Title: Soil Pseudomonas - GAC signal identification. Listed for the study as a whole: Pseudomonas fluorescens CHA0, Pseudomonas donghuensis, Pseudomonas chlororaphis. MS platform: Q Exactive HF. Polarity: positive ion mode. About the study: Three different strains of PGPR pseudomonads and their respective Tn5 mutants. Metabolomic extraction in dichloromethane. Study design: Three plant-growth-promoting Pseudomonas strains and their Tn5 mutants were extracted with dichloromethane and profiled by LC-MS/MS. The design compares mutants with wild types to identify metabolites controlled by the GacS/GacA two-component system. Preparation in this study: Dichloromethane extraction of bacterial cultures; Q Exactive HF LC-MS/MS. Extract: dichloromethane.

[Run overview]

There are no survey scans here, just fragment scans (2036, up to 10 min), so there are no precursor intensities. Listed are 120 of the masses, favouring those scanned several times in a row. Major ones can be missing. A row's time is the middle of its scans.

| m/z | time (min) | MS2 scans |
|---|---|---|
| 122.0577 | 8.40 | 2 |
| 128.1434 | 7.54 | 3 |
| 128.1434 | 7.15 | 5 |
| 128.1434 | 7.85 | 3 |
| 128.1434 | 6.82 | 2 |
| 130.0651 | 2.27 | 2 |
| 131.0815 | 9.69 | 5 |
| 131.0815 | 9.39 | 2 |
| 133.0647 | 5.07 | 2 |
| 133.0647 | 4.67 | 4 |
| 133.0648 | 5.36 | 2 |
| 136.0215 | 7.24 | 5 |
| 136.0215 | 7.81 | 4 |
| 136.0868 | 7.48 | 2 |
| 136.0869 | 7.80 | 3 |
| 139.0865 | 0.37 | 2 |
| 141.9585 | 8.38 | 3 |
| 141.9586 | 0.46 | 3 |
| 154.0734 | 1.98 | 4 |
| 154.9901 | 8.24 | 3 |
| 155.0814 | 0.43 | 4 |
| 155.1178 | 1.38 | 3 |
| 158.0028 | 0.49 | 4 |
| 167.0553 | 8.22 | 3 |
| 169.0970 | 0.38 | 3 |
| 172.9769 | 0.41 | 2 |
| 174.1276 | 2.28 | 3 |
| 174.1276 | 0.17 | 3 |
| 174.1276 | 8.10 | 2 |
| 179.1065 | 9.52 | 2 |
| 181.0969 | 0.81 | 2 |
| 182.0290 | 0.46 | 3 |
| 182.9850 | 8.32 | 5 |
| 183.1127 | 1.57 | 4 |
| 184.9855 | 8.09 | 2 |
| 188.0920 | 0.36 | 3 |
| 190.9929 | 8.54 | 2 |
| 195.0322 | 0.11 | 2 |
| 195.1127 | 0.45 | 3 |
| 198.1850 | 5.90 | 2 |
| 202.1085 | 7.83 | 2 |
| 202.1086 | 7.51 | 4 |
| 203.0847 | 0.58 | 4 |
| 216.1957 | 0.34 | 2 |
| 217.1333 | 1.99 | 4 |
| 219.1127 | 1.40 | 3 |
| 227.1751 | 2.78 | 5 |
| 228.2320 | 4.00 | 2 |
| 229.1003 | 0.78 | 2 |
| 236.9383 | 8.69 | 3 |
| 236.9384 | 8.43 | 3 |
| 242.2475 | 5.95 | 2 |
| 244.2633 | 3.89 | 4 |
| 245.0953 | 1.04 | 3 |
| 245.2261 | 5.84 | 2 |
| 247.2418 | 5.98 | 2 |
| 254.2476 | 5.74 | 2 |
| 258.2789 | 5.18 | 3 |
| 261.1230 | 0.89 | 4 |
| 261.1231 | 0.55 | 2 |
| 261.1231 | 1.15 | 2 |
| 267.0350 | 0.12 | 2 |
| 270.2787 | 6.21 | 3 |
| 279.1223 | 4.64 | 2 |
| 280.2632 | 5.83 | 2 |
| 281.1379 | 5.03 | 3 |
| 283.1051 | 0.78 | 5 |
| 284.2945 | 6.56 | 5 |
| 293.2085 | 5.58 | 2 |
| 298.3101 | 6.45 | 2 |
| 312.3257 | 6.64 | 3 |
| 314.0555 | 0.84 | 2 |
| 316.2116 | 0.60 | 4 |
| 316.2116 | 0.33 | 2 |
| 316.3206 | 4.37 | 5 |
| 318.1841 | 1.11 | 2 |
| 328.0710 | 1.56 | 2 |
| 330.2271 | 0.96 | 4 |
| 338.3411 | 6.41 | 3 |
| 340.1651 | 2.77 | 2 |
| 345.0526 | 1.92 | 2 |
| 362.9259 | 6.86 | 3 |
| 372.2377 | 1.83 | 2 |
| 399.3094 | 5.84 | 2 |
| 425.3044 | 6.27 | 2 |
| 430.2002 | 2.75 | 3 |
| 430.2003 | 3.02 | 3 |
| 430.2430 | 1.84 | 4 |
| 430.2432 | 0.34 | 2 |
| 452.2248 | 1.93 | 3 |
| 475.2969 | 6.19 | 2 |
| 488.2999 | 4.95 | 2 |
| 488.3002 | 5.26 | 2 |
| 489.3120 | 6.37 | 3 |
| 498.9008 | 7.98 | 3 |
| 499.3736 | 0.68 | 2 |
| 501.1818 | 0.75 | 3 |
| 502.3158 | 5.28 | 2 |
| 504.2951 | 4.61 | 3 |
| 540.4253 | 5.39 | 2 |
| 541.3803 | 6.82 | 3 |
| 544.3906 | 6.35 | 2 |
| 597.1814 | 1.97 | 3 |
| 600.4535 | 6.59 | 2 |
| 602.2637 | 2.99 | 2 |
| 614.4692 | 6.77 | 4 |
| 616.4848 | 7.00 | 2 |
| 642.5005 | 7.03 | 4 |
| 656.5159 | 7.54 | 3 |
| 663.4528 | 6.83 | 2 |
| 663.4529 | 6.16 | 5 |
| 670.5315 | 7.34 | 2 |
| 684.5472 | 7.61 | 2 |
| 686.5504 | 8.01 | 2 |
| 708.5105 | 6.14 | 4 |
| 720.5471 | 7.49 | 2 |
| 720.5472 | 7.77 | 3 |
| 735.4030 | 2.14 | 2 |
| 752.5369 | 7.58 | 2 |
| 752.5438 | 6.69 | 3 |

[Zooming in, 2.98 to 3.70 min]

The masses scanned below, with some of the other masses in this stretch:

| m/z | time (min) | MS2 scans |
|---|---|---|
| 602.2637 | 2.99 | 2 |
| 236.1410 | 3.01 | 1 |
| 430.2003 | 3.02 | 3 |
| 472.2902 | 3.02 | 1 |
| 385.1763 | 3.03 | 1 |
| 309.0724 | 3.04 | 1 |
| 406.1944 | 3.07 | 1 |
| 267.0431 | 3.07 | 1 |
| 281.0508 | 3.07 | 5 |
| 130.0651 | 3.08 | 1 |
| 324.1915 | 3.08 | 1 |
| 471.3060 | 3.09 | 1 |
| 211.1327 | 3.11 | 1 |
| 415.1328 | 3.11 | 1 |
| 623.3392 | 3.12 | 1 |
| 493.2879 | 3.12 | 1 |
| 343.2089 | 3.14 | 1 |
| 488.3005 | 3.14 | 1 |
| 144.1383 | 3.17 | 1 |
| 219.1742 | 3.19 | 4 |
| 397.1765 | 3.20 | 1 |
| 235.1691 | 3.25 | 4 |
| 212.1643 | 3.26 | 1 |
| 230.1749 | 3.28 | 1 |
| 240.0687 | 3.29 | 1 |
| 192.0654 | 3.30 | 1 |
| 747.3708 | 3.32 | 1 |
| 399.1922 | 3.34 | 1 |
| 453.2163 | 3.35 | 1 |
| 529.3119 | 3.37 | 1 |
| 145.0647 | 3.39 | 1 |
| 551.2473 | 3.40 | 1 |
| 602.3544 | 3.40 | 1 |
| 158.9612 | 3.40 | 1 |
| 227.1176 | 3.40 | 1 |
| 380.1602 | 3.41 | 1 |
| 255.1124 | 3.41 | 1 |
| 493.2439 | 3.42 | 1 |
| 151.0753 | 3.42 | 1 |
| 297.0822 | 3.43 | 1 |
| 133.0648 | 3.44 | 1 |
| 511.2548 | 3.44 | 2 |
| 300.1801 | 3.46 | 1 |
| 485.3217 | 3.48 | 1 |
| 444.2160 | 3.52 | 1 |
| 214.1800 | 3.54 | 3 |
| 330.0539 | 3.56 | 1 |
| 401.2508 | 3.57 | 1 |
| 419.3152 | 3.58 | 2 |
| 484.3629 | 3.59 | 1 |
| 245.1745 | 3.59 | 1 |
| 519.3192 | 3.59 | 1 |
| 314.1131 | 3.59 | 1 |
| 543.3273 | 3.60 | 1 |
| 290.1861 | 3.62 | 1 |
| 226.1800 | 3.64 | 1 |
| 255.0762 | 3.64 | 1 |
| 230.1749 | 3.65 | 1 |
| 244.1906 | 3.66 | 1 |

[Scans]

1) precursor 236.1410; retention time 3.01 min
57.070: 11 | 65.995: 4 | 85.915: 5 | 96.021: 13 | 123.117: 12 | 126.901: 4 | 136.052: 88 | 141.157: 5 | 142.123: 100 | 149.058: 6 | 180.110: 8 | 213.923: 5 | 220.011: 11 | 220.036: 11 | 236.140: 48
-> Low-mass fragments fit 142.123 C8H16NO+, 123.117 C9H15+, 57.070 C4H9+. Ranked ion formulas (unconfirmed): C11H23ClNO2+ 0.13. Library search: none.

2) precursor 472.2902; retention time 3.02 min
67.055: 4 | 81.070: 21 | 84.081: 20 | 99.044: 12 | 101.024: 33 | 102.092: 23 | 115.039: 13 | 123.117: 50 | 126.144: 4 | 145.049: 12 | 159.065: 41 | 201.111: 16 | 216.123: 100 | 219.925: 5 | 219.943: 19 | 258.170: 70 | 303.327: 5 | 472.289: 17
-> Ranked ion formulas (unconfirmed): C24H42NO8+ 0.83. If C24H42NO8+: assigned ions: 258.170 C13H24NO4+, 216.123 C10H18NO4+, 159.065 C7H11O4+, 145.049 C6H9O4+, 123.117 C9H15+, 115.039 C5H7O3+, 101.024 C4H5O3+, 99.044 C5H7O2+, 81.070 C6H9+. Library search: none.

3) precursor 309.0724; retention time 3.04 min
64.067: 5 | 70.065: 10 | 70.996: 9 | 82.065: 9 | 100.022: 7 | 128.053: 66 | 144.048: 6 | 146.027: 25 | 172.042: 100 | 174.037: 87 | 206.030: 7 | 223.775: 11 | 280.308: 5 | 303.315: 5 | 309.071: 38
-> [M+H]+ of C14H16N2O2S2; best candidate, uncertain: CN1C(C(=O)O)CSC1C1CSC(c2ccccc2)=N1. (p = 0.59). Class: Carboxylic acids and derivatives.
Structure candidates for C14H16N2O2S2 [M+H]+, most likely first:
- CN1C(C(=O)O)CSC1C1CSC(c2ccccc2)=N1 (59%)
- none of these (41%)
Fragment ions:
- m/z 70.065 C4H8N+
- m/z 70.996 C3H3S+
- m/z 82.065 C5H8N+
- m/z 100.022 C4H6NS+
- m/z 128.053 C6H10NS+
- m/z 144.048 C6H10NOS+
- m/z 146.027 C5H8NO2S+
- m/z 172.042 C7H10NO2S+
- m/z 174.037 C10H8NS+
- m/z 206.030 C7H12NO2S2+
- m/z 309.071 precursor

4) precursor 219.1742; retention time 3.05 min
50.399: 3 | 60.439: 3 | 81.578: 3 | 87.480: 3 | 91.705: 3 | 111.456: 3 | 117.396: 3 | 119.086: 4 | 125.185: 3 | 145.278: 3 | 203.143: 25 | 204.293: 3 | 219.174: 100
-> The ion is C15H23O+. This scan alone may not settle the call. (p = 0.97).
Structure candidates, most likely first:
- 3,5-Di-tert-butylbenzaldehyde, CC(C)(C)c1cc(C=O)cc(C(C)(C)C)c1 as [M+H]+ (12%)
- 3,5-Di-tert-butyl-4-hydroxybenzyl alcohol, CC(C)(C)c1cc(CO)cc(C(C)(C)C)c1O as [M+H-H2O]+ (3%)
- none of these (85%)
Fragment ions:
- m/z 119.086 C9H11+
- m/z 203.143 C14H19O+ (CH4 lost)
- m/z 219.174 precursor

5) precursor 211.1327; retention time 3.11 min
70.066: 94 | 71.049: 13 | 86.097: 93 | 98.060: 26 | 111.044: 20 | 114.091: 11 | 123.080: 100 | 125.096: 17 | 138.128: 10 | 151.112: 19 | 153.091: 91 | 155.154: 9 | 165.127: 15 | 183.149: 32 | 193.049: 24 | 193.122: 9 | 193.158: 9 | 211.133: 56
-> Neutral losses: CH2O2 to 165.127, C2H4O2 to 151.112. Low-mass fragments fit 151.112 C10H15O+, 138.128 C9H16N+, 123.080 C8H11O+, 111.044 C6H7O2+, 86.097 C5H12N+, 71.049 C4H7O+. No confident formula. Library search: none.

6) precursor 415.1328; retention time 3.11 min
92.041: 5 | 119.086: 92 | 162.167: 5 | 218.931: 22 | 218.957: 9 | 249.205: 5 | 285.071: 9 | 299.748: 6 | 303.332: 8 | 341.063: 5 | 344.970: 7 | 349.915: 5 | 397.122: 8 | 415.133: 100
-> Low-mass fragments fit 119.086 C9H11+. Ranked ion formulas (unconfirmed): C29H19O3+ 0.72. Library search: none.

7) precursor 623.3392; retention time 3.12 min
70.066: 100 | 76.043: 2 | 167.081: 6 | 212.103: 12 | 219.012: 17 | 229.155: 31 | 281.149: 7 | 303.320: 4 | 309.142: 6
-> Best ion formula, uncertain: C29H47N6O9+. (p = 0.81).
Fragment ions:
- m/z 70.066 C4H8N+
- m/z 167.081 C8H11N2O2+
- m/z 212.103 C9H14N3O3+
- m/z 219.012 C5H5N3O7+•
- m/z 229.155 C11H21N2O3+

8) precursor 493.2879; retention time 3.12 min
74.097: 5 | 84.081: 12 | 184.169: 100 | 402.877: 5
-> Best ion formula, uncertain: C24H42N2NaO7+. This ion alone may not settle the call. (p = 0.76).
Fragment ions:
- m/z 74.097 C4H12N+
- m/z 84.081 C5H10N+
- m/z 184.169 C11H22NO+

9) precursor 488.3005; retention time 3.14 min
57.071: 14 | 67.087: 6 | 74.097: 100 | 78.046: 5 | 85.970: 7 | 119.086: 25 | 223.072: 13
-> Low-mass fragments fit 119.086 C9H11+, 74.097 C4H12N+. No confident formula. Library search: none.

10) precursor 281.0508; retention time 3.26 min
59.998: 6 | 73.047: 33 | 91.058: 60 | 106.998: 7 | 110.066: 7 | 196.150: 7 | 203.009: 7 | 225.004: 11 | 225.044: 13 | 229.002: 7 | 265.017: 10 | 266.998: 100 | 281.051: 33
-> Likely siloxane background ion. (p = 0.95)

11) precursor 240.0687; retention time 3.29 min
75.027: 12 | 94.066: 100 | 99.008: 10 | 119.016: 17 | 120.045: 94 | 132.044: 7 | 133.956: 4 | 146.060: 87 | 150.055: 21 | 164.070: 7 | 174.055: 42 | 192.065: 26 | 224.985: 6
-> [M+H]+ of C11H13NO3S; best candidate, uncertain: Thiobutacin, CSC(CC(=O)c1ccccc1N)C(=O)O. (p = 0.67).
Structure candidates for C11H13NO3S [M+H]+, most likely first:
- Thiobutacin, CSC(CC(=O)c1ccccc1N)C(=O)O (67%)
- 4-anilino-2-methylsulfanyl-4-oxobutanoic acid, CSC(CC(=O)Nc1ccccc1)C(=O)O (6%)
- none of these (27%)
Fragment ions:
- m/z 75.027 C3H7S+
- m/z 94.066 C6H8N+
- m/z 99.008 C4H3O3+
- m/z 119.016 C4H7O2S+
- m/z 120.045 C7H6NO+
- m/z 132.044 C8H6NO+
- m/z 146.060 C9H8NO+ (C2H6O2S lost)
- m/z 150.055 C8H8NO2+ (C3H6OS lost)
- m/z 164.070 C9H10NO2+ (C2H4OS lost)
- m/z 174.055 C10H8NO2+
- m/z 192.065 C10H10NO3+ (CH4S lost)

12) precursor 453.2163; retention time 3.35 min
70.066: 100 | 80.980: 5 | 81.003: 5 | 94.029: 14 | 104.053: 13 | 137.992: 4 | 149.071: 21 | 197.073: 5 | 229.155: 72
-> Low-mass fragments fit 94.029 C5H4NO+, 70.066 C4H8N+. Ranked ion formulas (unconfirmed): C21H33N4O5S+ 0.16. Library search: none.

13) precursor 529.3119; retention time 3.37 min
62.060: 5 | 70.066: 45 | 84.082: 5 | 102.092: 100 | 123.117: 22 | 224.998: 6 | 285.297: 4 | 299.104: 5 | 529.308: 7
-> Low-mass fragments fit 123.117 C9H15+, 102.092 C5H12NO+, 62.060 C2H8NO+. No confident formula. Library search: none.

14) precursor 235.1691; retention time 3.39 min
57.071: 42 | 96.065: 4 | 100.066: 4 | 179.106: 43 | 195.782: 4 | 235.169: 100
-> [M+H]+ of C15H22O2; a weak lead is 3,5-Ditert-butyl-4-hydroxybenzaldehyde, CC(C)(C)c1cc(C=O)cc(C(C)(C)C)c1O or something close to it. (p = 0.51).
Structure candidates for C15H22O2 [M+H]+, most likely first:
- 3,5-Ditert-butyl-4-hydroxybenzaldehyde, CC(C)(C)c1cc(C=O)cc(C(C)(C)C)c1O (41%)
- 3,5-Di-tert-butylsalicylaldehyde, CC(C)(C)c1cc(C=O)c(O)c(C(C)(C)C)c1 (9%)
- 1-(3-tert-butyl-4-hydroxy-5-propan-2-ylphenyl)ethanone, CC(=O)c1cc(C(C)C)c(O)c(C(C)(C)C)c1 (4%)
- none of these (46%)
Fragment ions:
- m/z 57.071 C4H9+
- m/z 179.106 C11H15O2+ (C4H8 lost)
- m/z 235.169 precursor

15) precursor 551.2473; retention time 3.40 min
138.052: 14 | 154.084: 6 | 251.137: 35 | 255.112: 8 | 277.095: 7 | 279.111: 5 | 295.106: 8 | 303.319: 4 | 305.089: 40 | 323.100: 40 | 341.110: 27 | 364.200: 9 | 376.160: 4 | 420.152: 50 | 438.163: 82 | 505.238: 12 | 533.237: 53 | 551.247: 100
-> C27H36N4NaO7+; most likely C27H36N4O7 as [M+Na]+. No structure assigned. (p = 0.85).
Fragment ions:
- m/z 138.052 C5H9NNaO2+
- m/z 154.084 C6H13NNaO2+
- m/z 251.137 C11H20N2NaO3+
- m/z 255.112 C15H15N2O2+
- m/z 279.111 C15H16N2NaO2+
- m/z 295.106 C15H16N2NaO3+
- m/z 341.110 C13H17N4O7+
- m/z 364.200 C20H27N3NaO2+
- m/z 533.237 C27H34N4NaO6+ (H2O lost)
- m/z 551.247 precursor

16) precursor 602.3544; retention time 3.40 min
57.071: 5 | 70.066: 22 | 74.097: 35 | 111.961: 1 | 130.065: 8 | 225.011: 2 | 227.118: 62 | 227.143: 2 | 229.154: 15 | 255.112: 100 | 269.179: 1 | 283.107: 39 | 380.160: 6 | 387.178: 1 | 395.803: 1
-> Low-mass fragments fit 130.065 C9H8N+, 74.097 C4H12N+, 70.066 C4H8N+. No confident formula. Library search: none.

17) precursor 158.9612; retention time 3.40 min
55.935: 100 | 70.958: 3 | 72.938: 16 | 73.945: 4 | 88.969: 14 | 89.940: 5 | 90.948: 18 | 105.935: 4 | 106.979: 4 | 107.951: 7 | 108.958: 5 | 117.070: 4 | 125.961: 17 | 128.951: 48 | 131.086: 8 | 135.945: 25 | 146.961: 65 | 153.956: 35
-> Likely inorganic or metal-containing ion. (p = 0.80)

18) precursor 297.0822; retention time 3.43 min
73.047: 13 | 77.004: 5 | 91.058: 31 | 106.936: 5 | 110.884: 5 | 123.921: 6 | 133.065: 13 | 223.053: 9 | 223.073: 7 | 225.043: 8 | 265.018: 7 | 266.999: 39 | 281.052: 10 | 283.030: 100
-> Probably not a sample metabolite as such: iron adduct ion, FeC10H25O4S+. (p = 0.68)

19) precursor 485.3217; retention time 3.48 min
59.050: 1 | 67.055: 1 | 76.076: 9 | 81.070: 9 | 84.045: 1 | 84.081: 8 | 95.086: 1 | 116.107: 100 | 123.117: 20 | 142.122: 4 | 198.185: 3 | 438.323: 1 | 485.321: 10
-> Best ion formula, uncertain: C25H45N2O7+. (p = 0.76).
Fragment ions:
- m/z 76.076 C3H10NO+
- m/z 81.070 C6H9+
- m/z 84.081 C5H10N+
- m/z 116.107 C6H14NO+
- m/z 123.117 C9H15+
- m/z 142.122 C8H16NO+
- m/z 485.321 precursor

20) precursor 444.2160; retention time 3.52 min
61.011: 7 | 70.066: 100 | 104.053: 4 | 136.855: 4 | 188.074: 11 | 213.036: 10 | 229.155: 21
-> Low-mass fragments fit 70.066 C4H8N+. Ranked ion formulas (unconfirmed): C20H34N3O6S+ 0.47. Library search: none.

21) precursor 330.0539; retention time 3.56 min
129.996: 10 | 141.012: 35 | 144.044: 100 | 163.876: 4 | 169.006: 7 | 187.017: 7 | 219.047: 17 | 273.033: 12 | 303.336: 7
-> [M+H]+ of C15H11N3O4S, probably Indolokine A3, O=C(O)CNC(=O)c1csc(C(=O)c2c[nH]c3ccccc23)n1. (p = 0.74). Class: Carboxylic acids and derivatives.
Structure candidates for C15H11N3O4S [M+H]+, most likely first:
- Indolokine A3, O=C(O)CNC(=O)c1csc(C(=O)c2c[nH]c3ccccc23)n1 (74%)
- none of these (26%)
Fragment ions:
- m/z 129.996 C4H4NO2S+
- m/z 141.012 C5H5N2OS+
- m/z 144.044 C9H6NO+
- m/z 169.006 C6H5N2O2S+
- m/z 187.017 C6H7N2O3S+
- m/z 219.047 C12H11O2S+
- m/z 273.033 C13H9N2O3S+ (C2H3NO lost)

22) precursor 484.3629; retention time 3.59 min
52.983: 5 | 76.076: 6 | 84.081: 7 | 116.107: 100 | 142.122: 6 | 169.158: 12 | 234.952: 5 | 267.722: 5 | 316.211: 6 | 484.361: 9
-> Ranked ion formulas (unconfirmed): C27H50NO6+ 0.72. If C27H50NO6+: assigned product ions: 169.158 C11H21O+, 142.122 C8H16NO+, 116.107 C6H14NO+, 84.081 C5H10N+, 76.076 C3H10NO+. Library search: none.

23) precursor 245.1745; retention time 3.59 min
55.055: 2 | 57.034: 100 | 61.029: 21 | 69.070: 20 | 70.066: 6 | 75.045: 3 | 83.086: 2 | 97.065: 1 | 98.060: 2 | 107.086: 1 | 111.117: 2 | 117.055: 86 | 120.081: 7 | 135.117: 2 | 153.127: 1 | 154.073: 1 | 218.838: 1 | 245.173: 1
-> C13H25O4+; most likely C13H24O4 as [M+H]+. No structure assigned. (p = 0.89).
Fragment ions:
- m/z 57.034 C3H5O+
- m/z 61.029 C2H5O2+
- m/z 69.070 C5H9+
- m/z 117.055 C5H9O3+
- m/z 245.173 precursor

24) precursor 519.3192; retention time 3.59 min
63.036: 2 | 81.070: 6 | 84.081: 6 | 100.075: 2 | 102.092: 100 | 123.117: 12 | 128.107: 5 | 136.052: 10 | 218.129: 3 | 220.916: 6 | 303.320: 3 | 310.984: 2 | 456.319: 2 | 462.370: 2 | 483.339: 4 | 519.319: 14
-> Ranked ion formulas (unconfirmed): C25H48N2O7P+ 0.51. Top candidate: [M+H]+ of C25H47N2O7P. If C25H48N2O7P+: fragment formulas: 128.107 C7H14NO+, 123.117 C9H15+, 102.092 C5H12NO+, 84.081 C5H10N+, 81.070 C6H9+. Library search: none.

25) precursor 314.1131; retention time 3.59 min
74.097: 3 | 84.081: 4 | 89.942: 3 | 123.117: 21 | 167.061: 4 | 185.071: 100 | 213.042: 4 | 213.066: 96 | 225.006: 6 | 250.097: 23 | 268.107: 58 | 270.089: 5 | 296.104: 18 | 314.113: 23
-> [M+H]+ of C16H15N3O4; best candidate, uncertain: CC(O)C(NC(=O)c1cc2c(cn1)[nH]c1ccccc12)C(=O)O. (p = 0.64).
Structure candidates for C16H15N3O4 [M+H]+, most likely first:
- CC(O)C(NC(=O)c1cc2c(cn1)[nH]c1ccccc12)C(=O)O (64%)
- none of these (36%)
Fragment ions:
- m/z 185.071 C11H9N2O+
- m/z 213.066 C12H9N2O2+
- m/z 250.097 C15H12N3O+ (CH2O2 + H2O lost)
- m/z 270.089 C14H12N3O3+ (C2H4O lost)
- m/z 296.104 C16H14N3O3+ (H2O lost)
- m/z 314.113 precursor

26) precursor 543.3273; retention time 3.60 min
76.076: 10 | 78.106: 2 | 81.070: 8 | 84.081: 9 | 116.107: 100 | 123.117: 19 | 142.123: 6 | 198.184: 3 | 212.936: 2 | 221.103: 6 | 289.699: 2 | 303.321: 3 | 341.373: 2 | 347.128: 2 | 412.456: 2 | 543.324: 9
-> Low-mass fragments fit 142.123 C8H16NO+, 123.117 C9H15+, 116.107 C6H14NO+, 84.081 C5H10N+, 81.070 C6H9+, 76.076 C3H10NO+. Ranked ion formulas (unconfirmed): C27H47N2O9+ 0.45. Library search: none.

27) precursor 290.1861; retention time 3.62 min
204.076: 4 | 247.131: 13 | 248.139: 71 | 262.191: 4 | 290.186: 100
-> C16H24N3O2+; most likely C16H23N3O2 as [M+H]+. No structure assigned. (p = 0.75).
Fragment ions:
- m/z 247.131 C13H17N3O2+•
- m/z 248.139 C13H18N3O2+ (C3H6 lost)
- m/z 262.191 C15H24N3O+ (CO lost)
- m/z 290.186 precursor

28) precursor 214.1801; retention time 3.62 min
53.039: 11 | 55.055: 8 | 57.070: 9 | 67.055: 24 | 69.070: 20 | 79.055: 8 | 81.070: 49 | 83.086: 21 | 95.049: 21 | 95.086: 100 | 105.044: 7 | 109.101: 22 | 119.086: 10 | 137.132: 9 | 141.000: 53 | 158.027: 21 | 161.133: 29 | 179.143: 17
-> C12H24NO2+; most likely C12H20O2 as [M+NH4]+. No structure assigned. (p = 0.87).
Fragment ions:
- m/z 53.039 C4H5+
- m/z 55.055 C4H7+
- m/z 57.070 C4H9+
- m/z 67.055 C5H7+
- m/z 69.070 C5H9+
- m/z 79.055 C6H7+
- m/z 81.070 C6H9+
- m/z 83.086 C6H11+
- m/z 95.049 C6H7O+
- m/z 95.086 C7H11+
- m/z 109.101 C8H13+
- m/z 119.086 C9H11+
- m/z 137.132 C10H17+ (C2H7NO2 lost)
- m/z 161.133 C12H17+ (2 H2O + NH3 lost)
- m/z 179.143 C12H19O+ (H2O + NH3 lost)

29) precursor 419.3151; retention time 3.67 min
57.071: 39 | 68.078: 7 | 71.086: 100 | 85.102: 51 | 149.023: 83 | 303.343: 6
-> C26H43O4+; most likely C26H42O4 as [M+H]+. No structure assigned. (p = 0.98). Class: Benzene and substituted derivatives.
Fragment ions:
- m/z 57.071 C4H9+
- m/z 71.086 C5H11+
- m/z 85.102 C6H13+
- m/z 149.023 C8H5O3+

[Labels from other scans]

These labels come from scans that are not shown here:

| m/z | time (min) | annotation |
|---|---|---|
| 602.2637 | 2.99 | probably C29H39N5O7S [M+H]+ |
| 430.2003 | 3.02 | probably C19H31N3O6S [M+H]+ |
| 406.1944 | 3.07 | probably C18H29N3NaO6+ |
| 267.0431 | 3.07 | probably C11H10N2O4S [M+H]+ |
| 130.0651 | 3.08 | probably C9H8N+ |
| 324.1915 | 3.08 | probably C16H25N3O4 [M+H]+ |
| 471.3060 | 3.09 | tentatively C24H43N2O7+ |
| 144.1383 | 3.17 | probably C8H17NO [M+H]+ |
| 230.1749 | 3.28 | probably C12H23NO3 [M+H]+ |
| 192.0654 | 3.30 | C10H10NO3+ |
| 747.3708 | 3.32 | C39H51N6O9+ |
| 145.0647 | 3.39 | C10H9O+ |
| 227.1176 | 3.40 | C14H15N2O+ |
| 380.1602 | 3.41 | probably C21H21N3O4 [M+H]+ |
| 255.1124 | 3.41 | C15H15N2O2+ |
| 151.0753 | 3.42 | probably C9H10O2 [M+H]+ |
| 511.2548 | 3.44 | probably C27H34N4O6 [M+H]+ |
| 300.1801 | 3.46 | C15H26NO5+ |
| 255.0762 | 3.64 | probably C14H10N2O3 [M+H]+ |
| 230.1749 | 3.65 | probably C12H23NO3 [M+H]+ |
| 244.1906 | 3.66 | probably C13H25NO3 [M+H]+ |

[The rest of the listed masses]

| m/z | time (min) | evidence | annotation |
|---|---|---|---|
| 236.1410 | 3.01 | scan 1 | unknown |
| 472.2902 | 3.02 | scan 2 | unknown |
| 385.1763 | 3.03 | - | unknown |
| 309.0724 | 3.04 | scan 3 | tentatively CN1C(C(=O)O)CSC1C1CSC(c2ccccc2)=N1, C14H16N2O2S2 [M+H]+ |
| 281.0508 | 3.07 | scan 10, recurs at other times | probably a siloxane background ion (perhaps background, or a peak's tail) |
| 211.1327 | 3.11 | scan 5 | unknown |
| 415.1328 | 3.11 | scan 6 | unknown |
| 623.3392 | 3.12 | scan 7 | tentatively C29H47N6O9+ |
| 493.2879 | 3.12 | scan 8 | tentatively C24H42N2NaO7+ |
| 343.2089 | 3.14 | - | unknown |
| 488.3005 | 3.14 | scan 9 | unknown |
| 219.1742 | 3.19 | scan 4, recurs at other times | probably C15H23O+ (perhaps background, or a peak's tail) |
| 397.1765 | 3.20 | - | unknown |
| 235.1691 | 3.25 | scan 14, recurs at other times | tentatively 3,5-Ditert-butyl-4-hydroxybenzaldehyde or an isomer, C15H22O2 [M+H]+, usually a lab contaminant (perhaps background, or a peak's tail) |
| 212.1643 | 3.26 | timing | probably [M+H-H2O]+ of the molecule that gives 230.1749 (C12H23NO3) |
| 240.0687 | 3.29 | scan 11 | tentatively Thiobutacin, C11H13NO3S [M+H]+ |
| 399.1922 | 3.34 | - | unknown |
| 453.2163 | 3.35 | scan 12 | unknown |
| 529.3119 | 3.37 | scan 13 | unknown |
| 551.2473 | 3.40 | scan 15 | probably C27H36N4O7 [M+Na]+ |
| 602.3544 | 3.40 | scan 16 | unknown |
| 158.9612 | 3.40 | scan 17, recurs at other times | probably an inorganic or metal-containing ion (perhaps background, or a peak's tail) |
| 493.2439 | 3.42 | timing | probably [M+H-2H2O]+ of the molecule that gives 551.2473 (C27H36N4O7) |
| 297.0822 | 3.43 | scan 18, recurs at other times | probably an iron adduct ion (perhaps background, or a peak's tail) |
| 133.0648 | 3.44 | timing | probably [M+H-H2O]+ of the molecule that gives 151.0753 (C9H10O2) |
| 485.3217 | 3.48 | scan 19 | tentatively C25H45N2O7+ |
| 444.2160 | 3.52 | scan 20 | unknown |
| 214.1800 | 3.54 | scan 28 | probably C12H20O2 [M+NH4]+ |
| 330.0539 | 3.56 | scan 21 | likely Indolokine A3, C15H11N3O4S [M+H]+ |
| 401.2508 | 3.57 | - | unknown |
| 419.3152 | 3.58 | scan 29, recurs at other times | probably C26H42O4 [M+H]+ (perhaps background, or a peak's tail) |
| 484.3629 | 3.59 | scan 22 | unknown |
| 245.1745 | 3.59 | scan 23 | probably C13H24O4 [M+H]+ |
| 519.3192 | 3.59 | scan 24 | unknown |
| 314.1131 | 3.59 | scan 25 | tentatively CC(O)C(NC(=O)c1cc2c(cn1)[nH]c1ccccc12)C(=O)O, C16H15N3O4 [M+H]+ |
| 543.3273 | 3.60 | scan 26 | unknown |
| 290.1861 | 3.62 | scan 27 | probably C16H23N3O2 [M+H]+ |
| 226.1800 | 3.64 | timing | probably [M+H-H2O]+ of the molecule that gives 244.1906 (C13H25NO3) |

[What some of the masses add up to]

- At 3.28 min, 2 masses probably come from one molecule, C12H23NO3: 230.1749 [M+H]+ and 212.1643 [M+H-H2O]+.
- At 3.40 min, 2 masses probably come from one molecule, C27H36N4O7: 551.2473 [M+Na]+ and 493.2439 [M+H-2H2O]+.
- At 3.42 min, 2 masses probably come from one molecule, C9H10O2: 151.0753 [M+H]+ and 133.0648 [M+H-H2O]+.
- At 3.66 min, 2 masses probably come from one molecule, C13H25NO3: 244.1906 [M+H]+ and 226.1800 [M+H-H2O]+.